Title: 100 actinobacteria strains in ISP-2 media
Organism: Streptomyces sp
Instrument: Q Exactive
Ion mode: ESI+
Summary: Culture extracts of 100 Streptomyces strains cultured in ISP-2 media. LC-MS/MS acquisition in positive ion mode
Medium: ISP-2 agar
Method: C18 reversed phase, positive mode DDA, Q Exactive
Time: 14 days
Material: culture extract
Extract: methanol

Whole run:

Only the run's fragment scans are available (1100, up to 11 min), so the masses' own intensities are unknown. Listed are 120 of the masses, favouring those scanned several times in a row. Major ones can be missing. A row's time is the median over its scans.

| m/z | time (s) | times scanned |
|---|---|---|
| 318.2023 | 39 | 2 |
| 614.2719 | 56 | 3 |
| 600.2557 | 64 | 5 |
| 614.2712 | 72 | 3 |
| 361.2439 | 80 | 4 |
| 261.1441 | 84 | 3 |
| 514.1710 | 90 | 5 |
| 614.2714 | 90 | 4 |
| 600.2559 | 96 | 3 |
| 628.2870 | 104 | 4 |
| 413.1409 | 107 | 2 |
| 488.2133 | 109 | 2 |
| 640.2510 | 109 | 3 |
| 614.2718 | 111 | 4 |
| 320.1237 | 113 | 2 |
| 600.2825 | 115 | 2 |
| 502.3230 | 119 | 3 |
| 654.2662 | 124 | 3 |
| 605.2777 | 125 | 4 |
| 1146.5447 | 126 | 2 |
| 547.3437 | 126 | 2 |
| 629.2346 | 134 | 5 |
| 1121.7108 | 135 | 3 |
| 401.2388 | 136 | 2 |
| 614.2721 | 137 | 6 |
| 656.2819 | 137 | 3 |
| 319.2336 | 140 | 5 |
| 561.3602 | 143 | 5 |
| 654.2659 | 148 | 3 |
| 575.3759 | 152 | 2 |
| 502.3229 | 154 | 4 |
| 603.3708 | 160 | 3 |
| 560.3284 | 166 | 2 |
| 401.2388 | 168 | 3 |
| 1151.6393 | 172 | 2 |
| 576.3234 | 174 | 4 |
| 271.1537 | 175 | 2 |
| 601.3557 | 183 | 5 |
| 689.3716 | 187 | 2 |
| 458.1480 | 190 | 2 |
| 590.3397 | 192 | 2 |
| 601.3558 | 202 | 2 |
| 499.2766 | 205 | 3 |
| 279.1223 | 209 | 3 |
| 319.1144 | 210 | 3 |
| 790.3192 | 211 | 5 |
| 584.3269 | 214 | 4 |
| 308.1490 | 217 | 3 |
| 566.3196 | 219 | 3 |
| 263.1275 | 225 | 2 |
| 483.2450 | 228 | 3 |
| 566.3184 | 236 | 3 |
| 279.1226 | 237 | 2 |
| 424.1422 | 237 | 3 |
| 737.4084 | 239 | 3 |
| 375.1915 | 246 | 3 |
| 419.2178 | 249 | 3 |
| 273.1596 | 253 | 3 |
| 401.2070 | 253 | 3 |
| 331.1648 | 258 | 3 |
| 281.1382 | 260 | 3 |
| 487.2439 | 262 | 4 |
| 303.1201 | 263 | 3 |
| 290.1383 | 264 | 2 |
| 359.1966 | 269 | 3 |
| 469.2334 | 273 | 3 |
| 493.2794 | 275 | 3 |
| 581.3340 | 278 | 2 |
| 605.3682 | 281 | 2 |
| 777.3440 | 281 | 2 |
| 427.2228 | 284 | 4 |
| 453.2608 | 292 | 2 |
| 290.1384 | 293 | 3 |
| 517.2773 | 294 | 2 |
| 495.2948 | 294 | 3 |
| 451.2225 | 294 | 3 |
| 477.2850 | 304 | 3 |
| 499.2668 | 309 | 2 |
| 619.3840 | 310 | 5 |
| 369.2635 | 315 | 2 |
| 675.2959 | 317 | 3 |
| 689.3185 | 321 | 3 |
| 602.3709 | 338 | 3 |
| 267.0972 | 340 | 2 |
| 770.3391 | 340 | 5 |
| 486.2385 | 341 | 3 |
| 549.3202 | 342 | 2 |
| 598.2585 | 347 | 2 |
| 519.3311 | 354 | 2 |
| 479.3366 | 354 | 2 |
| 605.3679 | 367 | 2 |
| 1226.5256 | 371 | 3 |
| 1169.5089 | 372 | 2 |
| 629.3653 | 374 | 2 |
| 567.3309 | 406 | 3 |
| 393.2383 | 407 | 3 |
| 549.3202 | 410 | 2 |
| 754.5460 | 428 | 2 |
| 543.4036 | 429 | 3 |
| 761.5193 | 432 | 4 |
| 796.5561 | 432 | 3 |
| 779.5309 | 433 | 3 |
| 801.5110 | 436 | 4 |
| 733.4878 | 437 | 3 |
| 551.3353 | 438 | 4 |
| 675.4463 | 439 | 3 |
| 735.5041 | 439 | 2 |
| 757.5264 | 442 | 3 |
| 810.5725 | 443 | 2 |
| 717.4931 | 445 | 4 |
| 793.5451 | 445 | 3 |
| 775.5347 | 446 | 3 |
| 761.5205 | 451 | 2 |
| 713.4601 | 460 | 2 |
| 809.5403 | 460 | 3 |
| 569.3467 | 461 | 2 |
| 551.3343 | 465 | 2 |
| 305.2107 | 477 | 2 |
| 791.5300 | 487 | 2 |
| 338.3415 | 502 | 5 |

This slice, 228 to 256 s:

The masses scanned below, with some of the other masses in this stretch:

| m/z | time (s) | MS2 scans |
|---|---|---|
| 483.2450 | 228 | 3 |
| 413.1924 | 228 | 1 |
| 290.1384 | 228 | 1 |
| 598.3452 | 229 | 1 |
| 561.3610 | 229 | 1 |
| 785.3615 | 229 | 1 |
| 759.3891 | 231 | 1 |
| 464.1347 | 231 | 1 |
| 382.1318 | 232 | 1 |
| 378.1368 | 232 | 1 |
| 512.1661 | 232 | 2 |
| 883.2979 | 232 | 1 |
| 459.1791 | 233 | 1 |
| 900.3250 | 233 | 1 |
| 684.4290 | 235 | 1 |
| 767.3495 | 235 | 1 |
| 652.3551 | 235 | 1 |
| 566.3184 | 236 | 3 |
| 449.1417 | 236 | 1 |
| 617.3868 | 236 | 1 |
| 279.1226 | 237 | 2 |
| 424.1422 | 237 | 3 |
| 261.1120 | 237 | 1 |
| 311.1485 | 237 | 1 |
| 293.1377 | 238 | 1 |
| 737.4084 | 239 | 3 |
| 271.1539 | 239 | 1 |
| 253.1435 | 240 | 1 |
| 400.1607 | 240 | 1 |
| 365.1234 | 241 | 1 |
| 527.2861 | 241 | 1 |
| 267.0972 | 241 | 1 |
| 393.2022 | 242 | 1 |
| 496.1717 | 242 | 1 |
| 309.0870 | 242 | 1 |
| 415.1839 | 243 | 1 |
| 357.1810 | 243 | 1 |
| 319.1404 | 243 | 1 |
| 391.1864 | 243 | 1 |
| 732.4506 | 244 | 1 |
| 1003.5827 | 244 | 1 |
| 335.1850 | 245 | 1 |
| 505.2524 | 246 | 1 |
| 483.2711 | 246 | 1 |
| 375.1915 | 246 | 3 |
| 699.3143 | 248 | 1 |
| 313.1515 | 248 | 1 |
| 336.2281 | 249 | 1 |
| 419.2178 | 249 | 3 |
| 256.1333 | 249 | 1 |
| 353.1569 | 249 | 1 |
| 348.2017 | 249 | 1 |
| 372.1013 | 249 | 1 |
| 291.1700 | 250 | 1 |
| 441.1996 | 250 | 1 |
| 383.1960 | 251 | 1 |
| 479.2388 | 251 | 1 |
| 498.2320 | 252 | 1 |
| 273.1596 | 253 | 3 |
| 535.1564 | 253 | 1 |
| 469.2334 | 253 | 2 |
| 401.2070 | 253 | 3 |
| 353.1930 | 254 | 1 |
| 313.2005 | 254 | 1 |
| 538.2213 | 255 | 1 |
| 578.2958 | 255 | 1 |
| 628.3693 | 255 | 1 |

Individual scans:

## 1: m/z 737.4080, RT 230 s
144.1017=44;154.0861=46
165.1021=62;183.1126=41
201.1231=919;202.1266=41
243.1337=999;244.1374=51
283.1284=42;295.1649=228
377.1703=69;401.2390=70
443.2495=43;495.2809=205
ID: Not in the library, but it fragments like deferoxamine (CC(=O)N(O)CCCCCNC(=O)CCC(=O)N(O)CCCCCNC(=O)CCC(=O)N(O)CCCCCN) offset by +176.0473 = +C10H8O3. So [M+H]+ of C35H56N6O11. The scaffold is a hypothesis.
Assigned peaks:
295.1649 = C15H23N2O4+
283.1284 = C13H19N2O5+
243.1337 = C11H19N2O4+
201.1231 = C9H17N2O3+
183.1126 = C9H15N2O2+
165.1021 = C9H13N2O+
154.0861 = C8H12NO2+
144.1017 = C7H14NO2+

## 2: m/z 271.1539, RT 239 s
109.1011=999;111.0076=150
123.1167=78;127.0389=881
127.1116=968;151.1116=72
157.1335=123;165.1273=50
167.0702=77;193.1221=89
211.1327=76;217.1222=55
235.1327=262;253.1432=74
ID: The ion is C14H23O5+. Confidence 0.99.
Assigned peaks:
253.1432 = C14H21O4+ loss of H2O
235.1327 = C14H19O3+ loss of 2 H2O
217.1222 = C14H17O2+ loss of 3 H2O
211.1327 = C12H19O3+ loss of C2H4O2
193.1221 = C12H17O2+ loss of C2H6O3
167.0702 = C9H11O3+ loss of C5H12O2
165.1273 = C11H17O+ loss of C3H6O4
151.1116 = C10H15O+ loss of C4H8O4
127.1116 = C8H15O+ loss of C6H8O4
127.0389 = C6H7O3+ loss of C8H16O2
123.1167 = C9H15+ loss of C5H8O5
111.0076 = C5H3O3+ loss of C9H20O2
109.1011 = C8H13+ loss of C6H10O5

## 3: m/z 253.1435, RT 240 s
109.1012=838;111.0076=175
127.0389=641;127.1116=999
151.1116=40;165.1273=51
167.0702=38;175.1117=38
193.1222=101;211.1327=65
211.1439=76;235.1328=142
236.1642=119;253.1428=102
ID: Likely formula C14H20O4 ([M+H]+, ion C14H21O4+). Confidence 0.83.
Candidates for C14H20O4 [M+H]+, with the chance of each:
0.30 CCC(C)C=C(C)C(O)Cc1cc(O)cc(=O)o1
0.21 4-hydroxy-6-(2-oxononyl)pyran-2-one, CCCCCCCC(=O)Cc1cc(O)cc(=O)o1
0.49 something else
Assigned peaks:
253.1428 = precursor
235.1328 = C14H19O3+ loss of H2O
211.1327 = C12H19O3+ loss of C2H2O
193.1222 = C12H17O2+ loss of C2H4O2
165.1273 = C11H17O+ loss of C3H4O3
151.1116 = C10H15O+ loss of C4H6O3
127.1116 = C8H15O+ loss of C6H6O3
127.0389 = C6H7O3+ loss of C8H14O
111.0076 = C5H3O3+ loss of C9H18O
109.1012 = C8H13+ loss of C6H8O4

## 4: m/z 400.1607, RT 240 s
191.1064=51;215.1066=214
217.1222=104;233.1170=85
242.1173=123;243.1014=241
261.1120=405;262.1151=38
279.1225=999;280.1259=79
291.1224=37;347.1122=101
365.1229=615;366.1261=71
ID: Ion formula probably C18H26NO9+. Confidence 0.81.
Assigned peaks:
365.1229 = C18H21O8+ loss of H2O + NH3
347.1122 = C18H19O7+ loss of 2 H2O + NH3
279.1225 = C15H19O5+ loss of C3H7NO4
261.1120 = C15H17O4+ loss of C3H9NO5
243.1014 = C15H15O3+
242.1173 = C15H16NO2+
233.1170 = C14H17O3+ loss of C4H9NO6
217.1222 = C14H17O2+ loss of C4H9NO7
215.1066 = C14H15O2+ loss of C4H11NO7
191.1064 = C12H15O2+

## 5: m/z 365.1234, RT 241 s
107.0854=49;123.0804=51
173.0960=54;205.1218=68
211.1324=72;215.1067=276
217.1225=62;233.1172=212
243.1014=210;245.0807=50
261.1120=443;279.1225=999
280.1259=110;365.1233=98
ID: Ion formula probably C18H21O8+. Confidence 0.60.
Assigned peaks:
365.1233 = precursor
279.1225 = C15H19O5+ loss of C3H2O3
261.1120 = C15H17O4+ loss of C3H4O4
245.0807 = C14H13O4+ loss of C4H8O4
243.1014 = C15H15O3+ loss of C3H6O5
233.1172 = C14H17O3+ loss of C4H4O5
217.1225 = C14H17O2+ loss of C4H4O6
215.1067 = C14H15O2+ loss of C4H6O6
205.1218 = C13H17O2+ loss of C5H4O6
173.0960 = C12H13O+ loss of C6H8O7
107.0854 = C8H11+

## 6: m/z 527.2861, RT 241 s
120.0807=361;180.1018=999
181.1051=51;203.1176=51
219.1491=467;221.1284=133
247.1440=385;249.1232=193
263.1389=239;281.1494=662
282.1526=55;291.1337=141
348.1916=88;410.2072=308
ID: Likely formula C28H38N4O6 ([M+H]+, ion C28H39N4O6+). Confidence 0.99.
Assigned peaks:
410.2072 = C23H28N3O4+ loss of C5H11NO2
348.1916 = C18H26N3O4+ loss of C10H13NO2
291.1337 = C15H19N2O4+
281.1494 = C14H21N2O4+
263.1389 = C14H19N2O3+
249.1232 = C13H17N2O3+
247.1440 = C14H19N2O2+
221.1284 = C12H17N2O2+
219.1491 = C13H19N2O+
203.1176 = C12H15N2O+
180.1018 = C10H14NO2+
120.0807 = C8H10N+

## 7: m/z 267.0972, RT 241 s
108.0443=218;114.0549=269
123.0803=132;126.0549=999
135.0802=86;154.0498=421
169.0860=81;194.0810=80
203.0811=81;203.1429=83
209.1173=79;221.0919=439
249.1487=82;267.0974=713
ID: The ion is C12H15N2O5+. Confidence 1.00.
Assigned peaks:
267.0974 = precursor
221.0919 = C11H13N2O3+ loss of CH2O2
203.0811 = C11H11N2O2+ loss of CH2O2 + H2O
194.0810 = C10H12NO3+ loss of C2H3NO2
169.0860 = C9H13O3+ loss of C3H2N2O2
154.0498 = C7H8NO3+ loss of C5H7NO2
135.0802 = C9H11O+ loss of C3H4N2O4
126.0549 = C6H8NO2+ loss of C6H7NO3
114.0549 = C5H8NO2+ loss of C7H7NO3
108.0443 = C6H6NO+ loss of C6H9NO4

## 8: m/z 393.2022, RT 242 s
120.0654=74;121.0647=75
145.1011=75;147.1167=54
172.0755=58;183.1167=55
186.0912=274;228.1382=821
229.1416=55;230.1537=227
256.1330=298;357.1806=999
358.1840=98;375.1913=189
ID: Likely formula C20H28N2O6 ([M+H]+, ion C20H29N2O6+). Confidence 0.79.
Assigned peaks:
375.1913 = C20H27N2O5+ loss of H2O
357.1806 = C20H25N2O4+ loss of 2 H2O
256.1330 = C16H18NO2+ loss of C4H11NO4
230.1537 = C15H20NO+ loss of C5H9NO5
228.1382 = C15H18NO+ loss of C5H11NO5
186.0912 = C12H12NO+
183.1167 = C14H15+
172.0755 = C11H10NO+
147.1167 = C11H15+
145.1011 = C11H13+
121.0647 = C8H9O+
120.0654 = C4H10NO3+

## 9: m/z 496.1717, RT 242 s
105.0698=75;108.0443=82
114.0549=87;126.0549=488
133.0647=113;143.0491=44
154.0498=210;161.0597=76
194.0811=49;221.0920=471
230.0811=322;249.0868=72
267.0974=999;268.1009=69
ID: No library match. Formula: undetermined. Small ions: 154.0498 C7H8NO3+, 126.0549 C6H8NO2+, 114.0549 C5H8NO2+, 108.0443 C6H6NO+, 105.0698 C8H9+.

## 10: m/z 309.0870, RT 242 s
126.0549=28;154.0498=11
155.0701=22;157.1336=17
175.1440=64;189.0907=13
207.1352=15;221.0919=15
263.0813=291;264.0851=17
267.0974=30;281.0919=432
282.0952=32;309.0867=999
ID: [M+H]+ of C17H12N2O4, probably Flazin, O=C(O)c1cc2c([nH]c3ccccc32)c(-c2ccc(CO)o2)n1. Confidence 0.73.
Candidates for C17H12N2O4 [M+H]+, with the chance of each:
0.73 Flazin, O=C(O)c1cc2c([nH]c3ccccc32)c(-c2ccc(CO)o2)n1
0.27 something else
Assigned peaks:
309.0867 = precursor
281.0919 = C16H13N2O3+ loss of CO
263.0813 = C16H11N2O2+ loss of CH2O2

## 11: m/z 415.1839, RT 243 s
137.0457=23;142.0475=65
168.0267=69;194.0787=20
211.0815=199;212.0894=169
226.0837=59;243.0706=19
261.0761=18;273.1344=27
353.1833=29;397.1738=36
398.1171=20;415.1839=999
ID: Appears at about the same time as scan 8, and together they fit one molecule, C20H28N2O6, as [M+H]+ there and [M+Na]+ here. That would make the ion C20H28N2NaO6+.
Assigned peaks:
415.1839 = precursor
397.1738 = C20H26N2NaO5+ loss of H2O
353.1833 = C19H26N2NaO3+ loss of CH2O3
273.1344 = C14H20NNaO3+•
261.0761 = C14H13O5+ loss of C6H15N2NaO
226.0837 = C12H13NNaO2+ loss of C8H15NO4
212.0894 = C8H15NNaO4+
194.0787 = C8H13NNaO3+
168.0267 = C5H7NNaO4+
142.0475 = C4H9NNaO3+

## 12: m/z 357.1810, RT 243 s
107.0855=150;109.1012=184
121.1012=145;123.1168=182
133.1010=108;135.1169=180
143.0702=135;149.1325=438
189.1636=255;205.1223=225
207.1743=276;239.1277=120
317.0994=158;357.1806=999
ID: Ion formula probably C20H25N2O4+. Another ion of the same compound would help confirm this. Confidence 0.87.
Assigned peaks:
357.1806 = precursor
239.1277 = C13H19O4+ loss of C7H6N2
205.1223 = C13H17O2+ loss of C7H8N2O2
189.1636 = C14H21+ loss of C6H4N2O4
149.1325 = C11H17+
143.0702 = C7H11O3+
135.1169 = C10H15+
133.1010 = C10H13+
123.1168 = C9H15+
121.1012 = C9H13+
109.1012 = C8H13+
107.0855 = C8H11+

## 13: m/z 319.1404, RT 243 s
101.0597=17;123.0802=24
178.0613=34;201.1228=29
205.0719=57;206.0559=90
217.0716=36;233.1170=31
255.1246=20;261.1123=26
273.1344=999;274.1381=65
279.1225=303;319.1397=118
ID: Likely formula C15H18N4O4 ([M+H]+, ion C15H19N4O4+). Confidence 0.88. Class: Carboxylic acids and derivatives.
Assigned peaks:
319.1397 = precursor
273.1344 = C14H17N4O2+ loss of CH2O2
206.0559 = C9H8N3O3+ loss of C6H11NO
205.0719 = C9H9N4O2+ loss of C6H10O2

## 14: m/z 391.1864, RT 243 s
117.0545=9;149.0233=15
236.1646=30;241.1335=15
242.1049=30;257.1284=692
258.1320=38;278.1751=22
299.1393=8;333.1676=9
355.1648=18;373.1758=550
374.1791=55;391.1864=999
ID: Likely formula C20H26N2O6 ([M+H]+, ion C20H27N2O6+). Confidence 0.75.
Assigned peaks:
391.1864 = precursor
373.1758 = C20H25N2O5+ loss of H2O
257.1284 = C15H17N2O2+ loss of C5H10O4
236.1646 = C14H22NO2+ loss of C6H5NO4

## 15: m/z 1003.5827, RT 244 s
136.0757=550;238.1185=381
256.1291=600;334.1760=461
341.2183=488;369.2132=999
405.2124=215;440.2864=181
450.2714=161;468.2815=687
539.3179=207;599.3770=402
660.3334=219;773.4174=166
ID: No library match. Formula: undetermined. Small ions: 136.0757 C8H10NO+. Possible markers: 136.0757 (tyrosine immonium).

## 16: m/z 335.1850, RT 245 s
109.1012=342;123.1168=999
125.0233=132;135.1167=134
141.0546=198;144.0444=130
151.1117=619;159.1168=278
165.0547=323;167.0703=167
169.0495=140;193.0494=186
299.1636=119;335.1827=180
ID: The ion is C19H27O5+. Confidence 0.99.
Assigned peaks:
335.1827 = precursor
299.1636 = C19H23O3+ loss of 2 H2O
193.0494 = C10H9O4+ loss of C9H18O
169.0495 = C8H9O4+ loss of C11H18O
167.0703 = C9H11O3+ loss of C10H16O2
165.0547 = C9H9O3+ loss of C10H18O2
159.1168 = C12H15+ loss of C7H12O5
151.1117 = C10H15O+ loss of C9H12O4
141.0546 = C7H9O3+ loss of C12H18O2
135.1167 = C10H15+
125.0233 = C6H5O3+
123.1168 = C9H15+
109.1012 = C8H13+

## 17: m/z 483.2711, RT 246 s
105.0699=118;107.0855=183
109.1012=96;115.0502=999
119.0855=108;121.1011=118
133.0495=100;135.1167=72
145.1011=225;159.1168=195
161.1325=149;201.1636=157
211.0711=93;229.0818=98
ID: Ion formula probably C22H44O9P+. This spectrum alone may not be enough to confirm it. Confidence 0.65.
Assigned peaks:
201.1636 = C15H21+
161.1325 = C12H17+
159.1168 = C12H15+
145.1011 = C11H13+
135.1167 = C10H15+
133.0495 = C5H9O4+
121.1011 = C9H13+
119.0855 = C9H11+
109.1012 = C8H13+
107.0855 = C8H11+
105.0699 = C8H9+

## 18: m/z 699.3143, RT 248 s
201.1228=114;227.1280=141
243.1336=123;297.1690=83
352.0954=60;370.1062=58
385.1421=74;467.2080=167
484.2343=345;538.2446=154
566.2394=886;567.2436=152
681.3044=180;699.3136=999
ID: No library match. Formula: undetermined. Neutral losses: H2O to 681.3044.

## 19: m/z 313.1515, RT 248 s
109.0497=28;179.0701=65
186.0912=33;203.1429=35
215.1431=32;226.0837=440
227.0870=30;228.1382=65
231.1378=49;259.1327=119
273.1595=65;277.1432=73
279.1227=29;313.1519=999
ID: Ion formula probably C16H22N2NaO3+. Confidence 0.63.
Assigned peaks:
313.1519 = precursor
273.1595 = C16H21N2O2+ loss of HNaO
259.1327 = C16H19O3+ loss of H3N2Na
231.1378 = C15H19O2+ loss of CH3N2NaO
228.1382 = C15H18NO+ loss of CH4NNaO2
226.0837 = C12H13NNaO2+ loss of C4H9NO
215.1431 = C15H19O+ loss of CH3N2NaO2
203.1429 = C14H19O+ loss of C2H3N2NaO2
186.0912 = C12H12NO+ loss of C4H10NNaO2
179.0701 = C10H11O3+ loss of C6H11N2Na

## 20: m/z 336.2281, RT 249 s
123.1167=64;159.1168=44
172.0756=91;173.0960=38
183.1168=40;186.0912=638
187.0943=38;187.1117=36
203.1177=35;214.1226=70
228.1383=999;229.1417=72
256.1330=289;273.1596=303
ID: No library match. Ranked ion formulas (unconfirmed): C18H30N3O3+, score 0.10. Small ions: 123.1167 C9H15+.

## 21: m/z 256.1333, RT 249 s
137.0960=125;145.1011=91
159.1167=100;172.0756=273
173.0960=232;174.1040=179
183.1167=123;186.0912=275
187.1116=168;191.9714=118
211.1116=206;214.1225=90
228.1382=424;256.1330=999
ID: The ion is C16H18NO2+. Confidence 1.00.
Assigned peaks:
256.1330 = precursor
228.1382 = C15H18NO+ loss of CO
214.1225 = C14H16NO+ loss of C2H2O
211.1116 = C15H15O+ loss of CH3NO
187.1116 = C13H15O+ loss of C3H3NO
186.0912 = C12H12NO+ loss of C4H6O
183.1167 = C14H15+ loss of C2H3NO2
174.1040 = C12H14O+•
173.0960 = C12H13O+ loss of C4H5NO
172.0756 = C11H10NO+ loss of C5H8O
159.1167 = C12H15+ loss of C4H3NO2
145.1011 = C11H13+ loss of C5H5NO2
137.0960 = C9H13O+ loss of C7H5NO

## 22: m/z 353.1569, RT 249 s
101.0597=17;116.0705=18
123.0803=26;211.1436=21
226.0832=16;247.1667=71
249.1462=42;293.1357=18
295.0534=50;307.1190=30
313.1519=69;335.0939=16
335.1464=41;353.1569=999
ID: Ion formula probably C16H26NaO7+. Another ion of the same compound would help confirm this. Confidence 0.80.
Assigned peaks:
353.1569 = precursor
335.1464 = C16H24NaO6+ loss of H2O
293.1357 = C14H22NaO5+ loss of C2H4O2
249.1462 = C13H22NaO3+ loss of C3H4O4
247.1667 = C14H24NaO2+ loss of C2H2O5
226.0832 = C11H14O5+•
101.0597 = C5H9O2+

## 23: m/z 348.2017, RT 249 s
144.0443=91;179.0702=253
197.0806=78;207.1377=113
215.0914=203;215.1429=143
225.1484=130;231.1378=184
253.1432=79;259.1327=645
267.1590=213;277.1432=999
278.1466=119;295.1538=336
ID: Ion formula probably C16H30NO7+. Confidence 0.81.
Assigned peaks:
295.1538 = C16H23O5+ loss of 2 H2O + NH3
277.1432 = C16H21O4+
267.1590 = C15H23O4+
259.1327 = C16H19O3+
253.1432 = C14H21O4+
231.1378 = C15H19O2+
225.1484 = C13H21O3+ loss of C3H9NO4
215.1429 = C15H19O+
215.0914 = C10H15O5+ loss of C6H15NO2
207.1377 = C13H19O2+
179.0702 = C10H11O3+

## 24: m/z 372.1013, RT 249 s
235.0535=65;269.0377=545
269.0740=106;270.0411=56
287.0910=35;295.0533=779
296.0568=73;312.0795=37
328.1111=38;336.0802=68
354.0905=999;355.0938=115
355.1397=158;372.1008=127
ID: Ion formula probably C18H18N3O4S+. Confidence 0.80.
Assigned peaks:
372.1008 = precursor
354.0905 = C18H16N3O3S+ loss of H2O
336.0802 = C18H14N3O2S+ loss of 2 H2O
295.0533 = C16H11N2O2S+ loss of C2H7NO2
269.0740 = C15H13N2OS+ loss of C3H5NO3
269.0377 = C14H9N2O2S+ loss of C4H9NO2
235.0535 = C11H11N2O2S+ loss of C7H7NO2

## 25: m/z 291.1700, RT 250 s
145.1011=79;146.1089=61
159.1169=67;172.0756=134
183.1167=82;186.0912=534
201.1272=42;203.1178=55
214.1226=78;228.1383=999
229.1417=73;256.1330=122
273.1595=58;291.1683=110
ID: The ion is C16H23N2O3+. Confidence 1.00.
Assigned peaks:
291.1683 = precursor
273.1595 = C16H21N2O2+ loss of H2O
256.1330 = C16H18NO2+ loss of H2O + NH3
228.1383 = C15H18NO+ loss of CH5NO2
214.1226 = C14H16NO+ loss of C2H7NO2
203.1178 = C12H15N2O+ loss of C4H8O2
201.1272 = C14H17O+ loss of C2H6N2O2
186.0912 = C12H12NO+ loss of C4H11NO2
183.1167 = C14H15+ loss of C2H8N2O3
172.0756 = C11H10NO+ loss of C5H13NO2
159.1169 = C12H15+ loss of C4H8N2O3
145.1011 = C11H13+ loss of C5H10N2O3

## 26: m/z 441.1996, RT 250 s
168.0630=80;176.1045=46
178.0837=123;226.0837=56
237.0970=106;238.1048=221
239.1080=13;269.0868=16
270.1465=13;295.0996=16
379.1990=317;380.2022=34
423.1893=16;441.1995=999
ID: Ion formula probably C22H30N2NaO6+. Another ion of the same compound would help confirm this. Confidence 0.69.
Assigned peaks:
441.1995 = precursor
423.1893 = C22H28N2NaO5+ loss of H2O
379.1990 = C21H28N2NaO3+ loss of CH2O3
238.1048 = C10H17NNaO4+
226.0837 = C12H13NNaO2+
178.0837 = C8H13NNaO2+
176.1045 = C9H15NNaO+
168.0630 = C6H11NNaO3+

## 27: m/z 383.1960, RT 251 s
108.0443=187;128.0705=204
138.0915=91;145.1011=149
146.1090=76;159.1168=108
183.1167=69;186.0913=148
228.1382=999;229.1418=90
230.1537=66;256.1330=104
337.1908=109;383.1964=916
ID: The ion is C22H27N2O4+. Confidence 0.99.
Assigned peaks:
383.1964 = precursor
337.1908 = C21H25N2O2+ loss of CH2O2
256.1330 = C16H18NO2+ loss of C6H9NO2
230.1537 = C15H20NO+ loss of C7H7NO3
228.1382 = C15H18NO+ loss of C7H9NO3
186.0913 = C12H12NO+ loss of C10H15NO3
183.1167 = C14H15+
159.1168 = C12H15+
145.1011 = C11H13+
138.0915 = C8H12NO+
128.0705 = C6H10NO2+
108.0443 = C6H6NO+

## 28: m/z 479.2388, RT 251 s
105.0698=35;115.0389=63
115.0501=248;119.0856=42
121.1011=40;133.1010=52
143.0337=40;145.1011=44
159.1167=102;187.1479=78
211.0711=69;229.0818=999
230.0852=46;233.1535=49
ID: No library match. Ranked ion formulas (unconfirmed): C24H35N2O8+, score 0.68. Top candidate: [M+H]+ of C24H34N2O8. Under C24H35N2O8+: peaks explained: 233.1535 C15H21O2+, 229.0818 C9H13N2O5+, 211.0711 C9H11N2O4+, 187.1479 C14H19+, 159.1167 C12H15+, 145.1011 C11H13+, 143.0337 C6H7O4+, 133.1010 C10H13+, 121.1011 C9H13+, 119.0856 C9H11+, 115.0501 C4H7N2O2+, 115.0389 C5H7O3+.

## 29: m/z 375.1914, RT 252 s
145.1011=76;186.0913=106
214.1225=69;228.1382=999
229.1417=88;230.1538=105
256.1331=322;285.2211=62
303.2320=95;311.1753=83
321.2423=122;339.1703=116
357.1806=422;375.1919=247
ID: Comes out with scan 8, and the two masses fit one molecule, C20H28N2O6, as [M+H]+ there and [M+H-H2O]+ here. That would make the ion C20H27N2O5+.
Assigned peaks:
375.1919 = precursor
357.1806 = C20H25N2O4+ loss of H2O
339.1703 = C20H23N2O3+ loss of 2 H2O
311.1753 = C19H23N2O2+ loss of CH2O2 + H2O
256.1331 = C16H18NO2+ loss of C4H9NO3
230.1538 = C15H20NO+ loss of C5H7NO4
228.1382 = C15H18NO+ loss of C5H9NO4
214.1225 = C14H16NO+ loss of C6H11NO4
186.0913 = C12H12NO+ loss of C8H15NO4
145.1011 = C11H13+

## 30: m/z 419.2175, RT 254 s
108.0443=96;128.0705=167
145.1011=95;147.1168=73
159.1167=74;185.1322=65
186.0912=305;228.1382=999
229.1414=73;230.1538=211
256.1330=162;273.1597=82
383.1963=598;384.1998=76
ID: Likely formula C22H30N2O6 ([M+H]+, ion C22H31N2O6+). Confidence 0.71.
Assigned peaks:
383.1963 = C22H27N2O4+ loss of 2 H2O
273.1597 = C16H21N2O2+ loss of C6H10O4
256.1330 = C16H18NO2+ loss of C6H13NO4
230.1538 = C15H20NO+ loss of C7H11NO5
228.1382 = C15H18NO+ loss of C7H13NO5
186.0912 = C12H12NO+
185.1322 = C14H17+
159.1167 = C12H15+
147.1168 = C11H15+
145.1011 = C11H13+
128.0705 = C6H10NO2+
108.0443 = C6H6NO+

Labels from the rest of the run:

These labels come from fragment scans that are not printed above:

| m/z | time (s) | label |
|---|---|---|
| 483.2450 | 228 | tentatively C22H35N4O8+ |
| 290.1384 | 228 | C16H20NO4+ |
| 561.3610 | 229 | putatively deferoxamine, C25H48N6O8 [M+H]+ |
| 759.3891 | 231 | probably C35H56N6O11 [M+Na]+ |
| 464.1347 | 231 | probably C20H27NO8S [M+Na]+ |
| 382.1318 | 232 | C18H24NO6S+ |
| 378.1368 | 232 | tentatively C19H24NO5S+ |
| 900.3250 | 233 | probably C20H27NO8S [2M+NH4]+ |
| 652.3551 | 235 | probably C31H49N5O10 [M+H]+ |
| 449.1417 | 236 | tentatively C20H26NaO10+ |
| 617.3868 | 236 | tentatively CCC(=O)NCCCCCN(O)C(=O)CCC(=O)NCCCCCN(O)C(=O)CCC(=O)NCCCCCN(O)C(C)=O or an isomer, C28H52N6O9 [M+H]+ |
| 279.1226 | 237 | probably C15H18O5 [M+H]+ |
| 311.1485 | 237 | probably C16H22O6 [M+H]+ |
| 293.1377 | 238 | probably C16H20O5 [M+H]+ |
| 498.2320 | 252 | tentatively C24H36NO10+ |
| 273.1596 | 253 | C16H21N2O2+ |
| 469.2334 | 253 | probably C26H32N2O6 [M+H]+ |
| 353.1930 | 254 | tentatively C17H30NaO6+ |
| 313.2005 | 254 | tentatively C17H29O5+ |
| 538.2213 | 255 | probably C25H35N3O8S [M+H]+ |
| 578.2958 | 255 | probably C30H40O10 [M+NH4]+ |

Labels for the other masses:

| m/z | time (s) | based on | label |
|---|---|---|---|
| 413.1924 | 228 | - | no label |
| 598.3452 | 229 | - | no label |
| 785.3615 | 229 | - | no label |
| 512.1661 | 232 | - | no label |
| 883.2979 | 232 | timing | probably [2M+H]+ of the molecule that gives 900.3250 (C20H27NO8S) |
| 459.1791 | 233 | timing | probably [M+NH4]+ of the molecule that gives 464.1347 (C20H27NO8S) |
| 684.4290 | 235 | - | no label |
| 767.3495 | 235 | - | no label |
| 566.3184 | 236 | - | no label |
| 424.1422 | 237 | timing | probably [M+H-H2O]+ of the molecule that gives 900.3250 (C20H27NO8S) |
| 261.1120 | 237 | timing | probably [M+H-H2O]+ of the molecule that gives 279.1226 (C15H18O5) |
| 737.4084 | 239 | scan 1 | probably C35H56N6O11 [M+H]+ |
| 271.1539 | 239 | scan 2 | C14H23O5+ |
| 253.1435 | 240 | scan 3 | probably C14H20O4 [M+H]+ |
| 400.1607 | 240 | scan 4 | tentatively C18H26NO9+ |
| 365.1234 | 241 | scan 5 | tentatively C18H21O8+ |
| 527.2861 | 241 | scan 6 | probably C28H38N4O6 [M+H]+ |
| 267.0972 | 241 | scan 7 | C12H15N2O5+ |
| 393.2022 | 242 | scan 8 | probably C20H28N2O6 [M+H]+ |
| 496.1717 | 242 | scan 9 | no label |
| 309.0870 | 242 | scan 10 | likely Flazin, C17H12N2O4 [M+H]+ |
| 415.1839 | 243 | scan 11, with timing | probably [M+Na]+ of the molecule that gives 393.2022 (C20H28N2O6) |
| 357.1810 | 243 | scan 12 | tentatively C20H25N2O4+ |
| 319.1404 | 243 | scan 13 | probably C15H18N4O4 [M+H]+ |
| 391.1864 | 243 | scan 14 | probably C20H26N2O6 [M+H]+ |
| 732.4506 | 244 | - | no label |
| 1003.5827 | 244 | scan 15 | no label |
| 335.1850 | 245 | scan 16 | C19H27O5+ |
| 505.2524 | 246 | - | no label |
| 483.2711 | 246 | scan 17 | tentatively C22H44O9P+ |
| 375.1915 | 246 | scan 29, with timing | probably [M+H-H2O]+ of the molecule that gives 393.2022 (C20H28N2O6) |
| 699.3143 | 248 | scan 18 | no label |
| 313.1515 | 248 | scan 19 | tentatively C16H22N2NaO3+ |
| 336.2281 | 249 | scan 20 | no label |
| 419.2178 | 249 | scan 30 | probably C22H30N2O6 [M+H]+ |
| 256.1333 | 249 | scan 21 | C16H18NO2+ |
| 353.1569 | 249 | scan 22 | tentatively C16H26NaO7+ |
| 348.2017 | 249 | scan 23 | tentatively C16H30NO7+ |
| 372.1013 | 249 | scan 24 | tentatively C18H18N3O4S+ |
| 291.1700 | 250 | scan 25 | C16H23N2O3+ |
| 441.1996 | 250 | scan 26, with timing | probably [M+Na]+ of the molecule that gives 419.2178 (C22H30N2O6) |
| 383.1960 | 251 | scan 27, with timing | probably [M+H-2H2O]+ of the molecule that gives 419.2178 (C22H30N2O6) |
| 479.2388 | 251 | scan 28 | no label |
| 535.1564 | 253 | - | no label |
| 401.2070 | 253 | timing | probably [M+H-H2O]+ of the molecule that gives 419.2178 (C22H30N2O6) |
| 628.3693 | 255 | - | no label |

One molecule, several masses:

- At 231 s, 2 masses probably come from one molecule, C20H27NO8S: 464.1347 [M+Na]+ and 459.1791 [M+NH4]+.
- At 233 s, 3 masses probably come from one molecule, C20H27NO8S: 900.3250 [2M+NH4]+, 424.1422 [M+H-H2O]+ and 883.2979 [2M+H]+.
- At 237 s, 2 masses probably come from one molecule, C15H18O5: 279.1226 [M+H]+ and 261.1120 [M+H-H2O]+.
- At 242 s, 3 masses probably come from one molecule, C20H28N2O6: 393.2022 [M+H]+, 415.1839 [M+Na]+ and 375.1915 [M+H-H2O]+.
- At 249 s, 4 masses probably come from one molecule, C22H30N2O6: 419.2178 [M+H]+, 441.1996 [M+Na]+, 401.2070 [M+H-H2O]+ and 383.1960 [M+H-2H2O]+.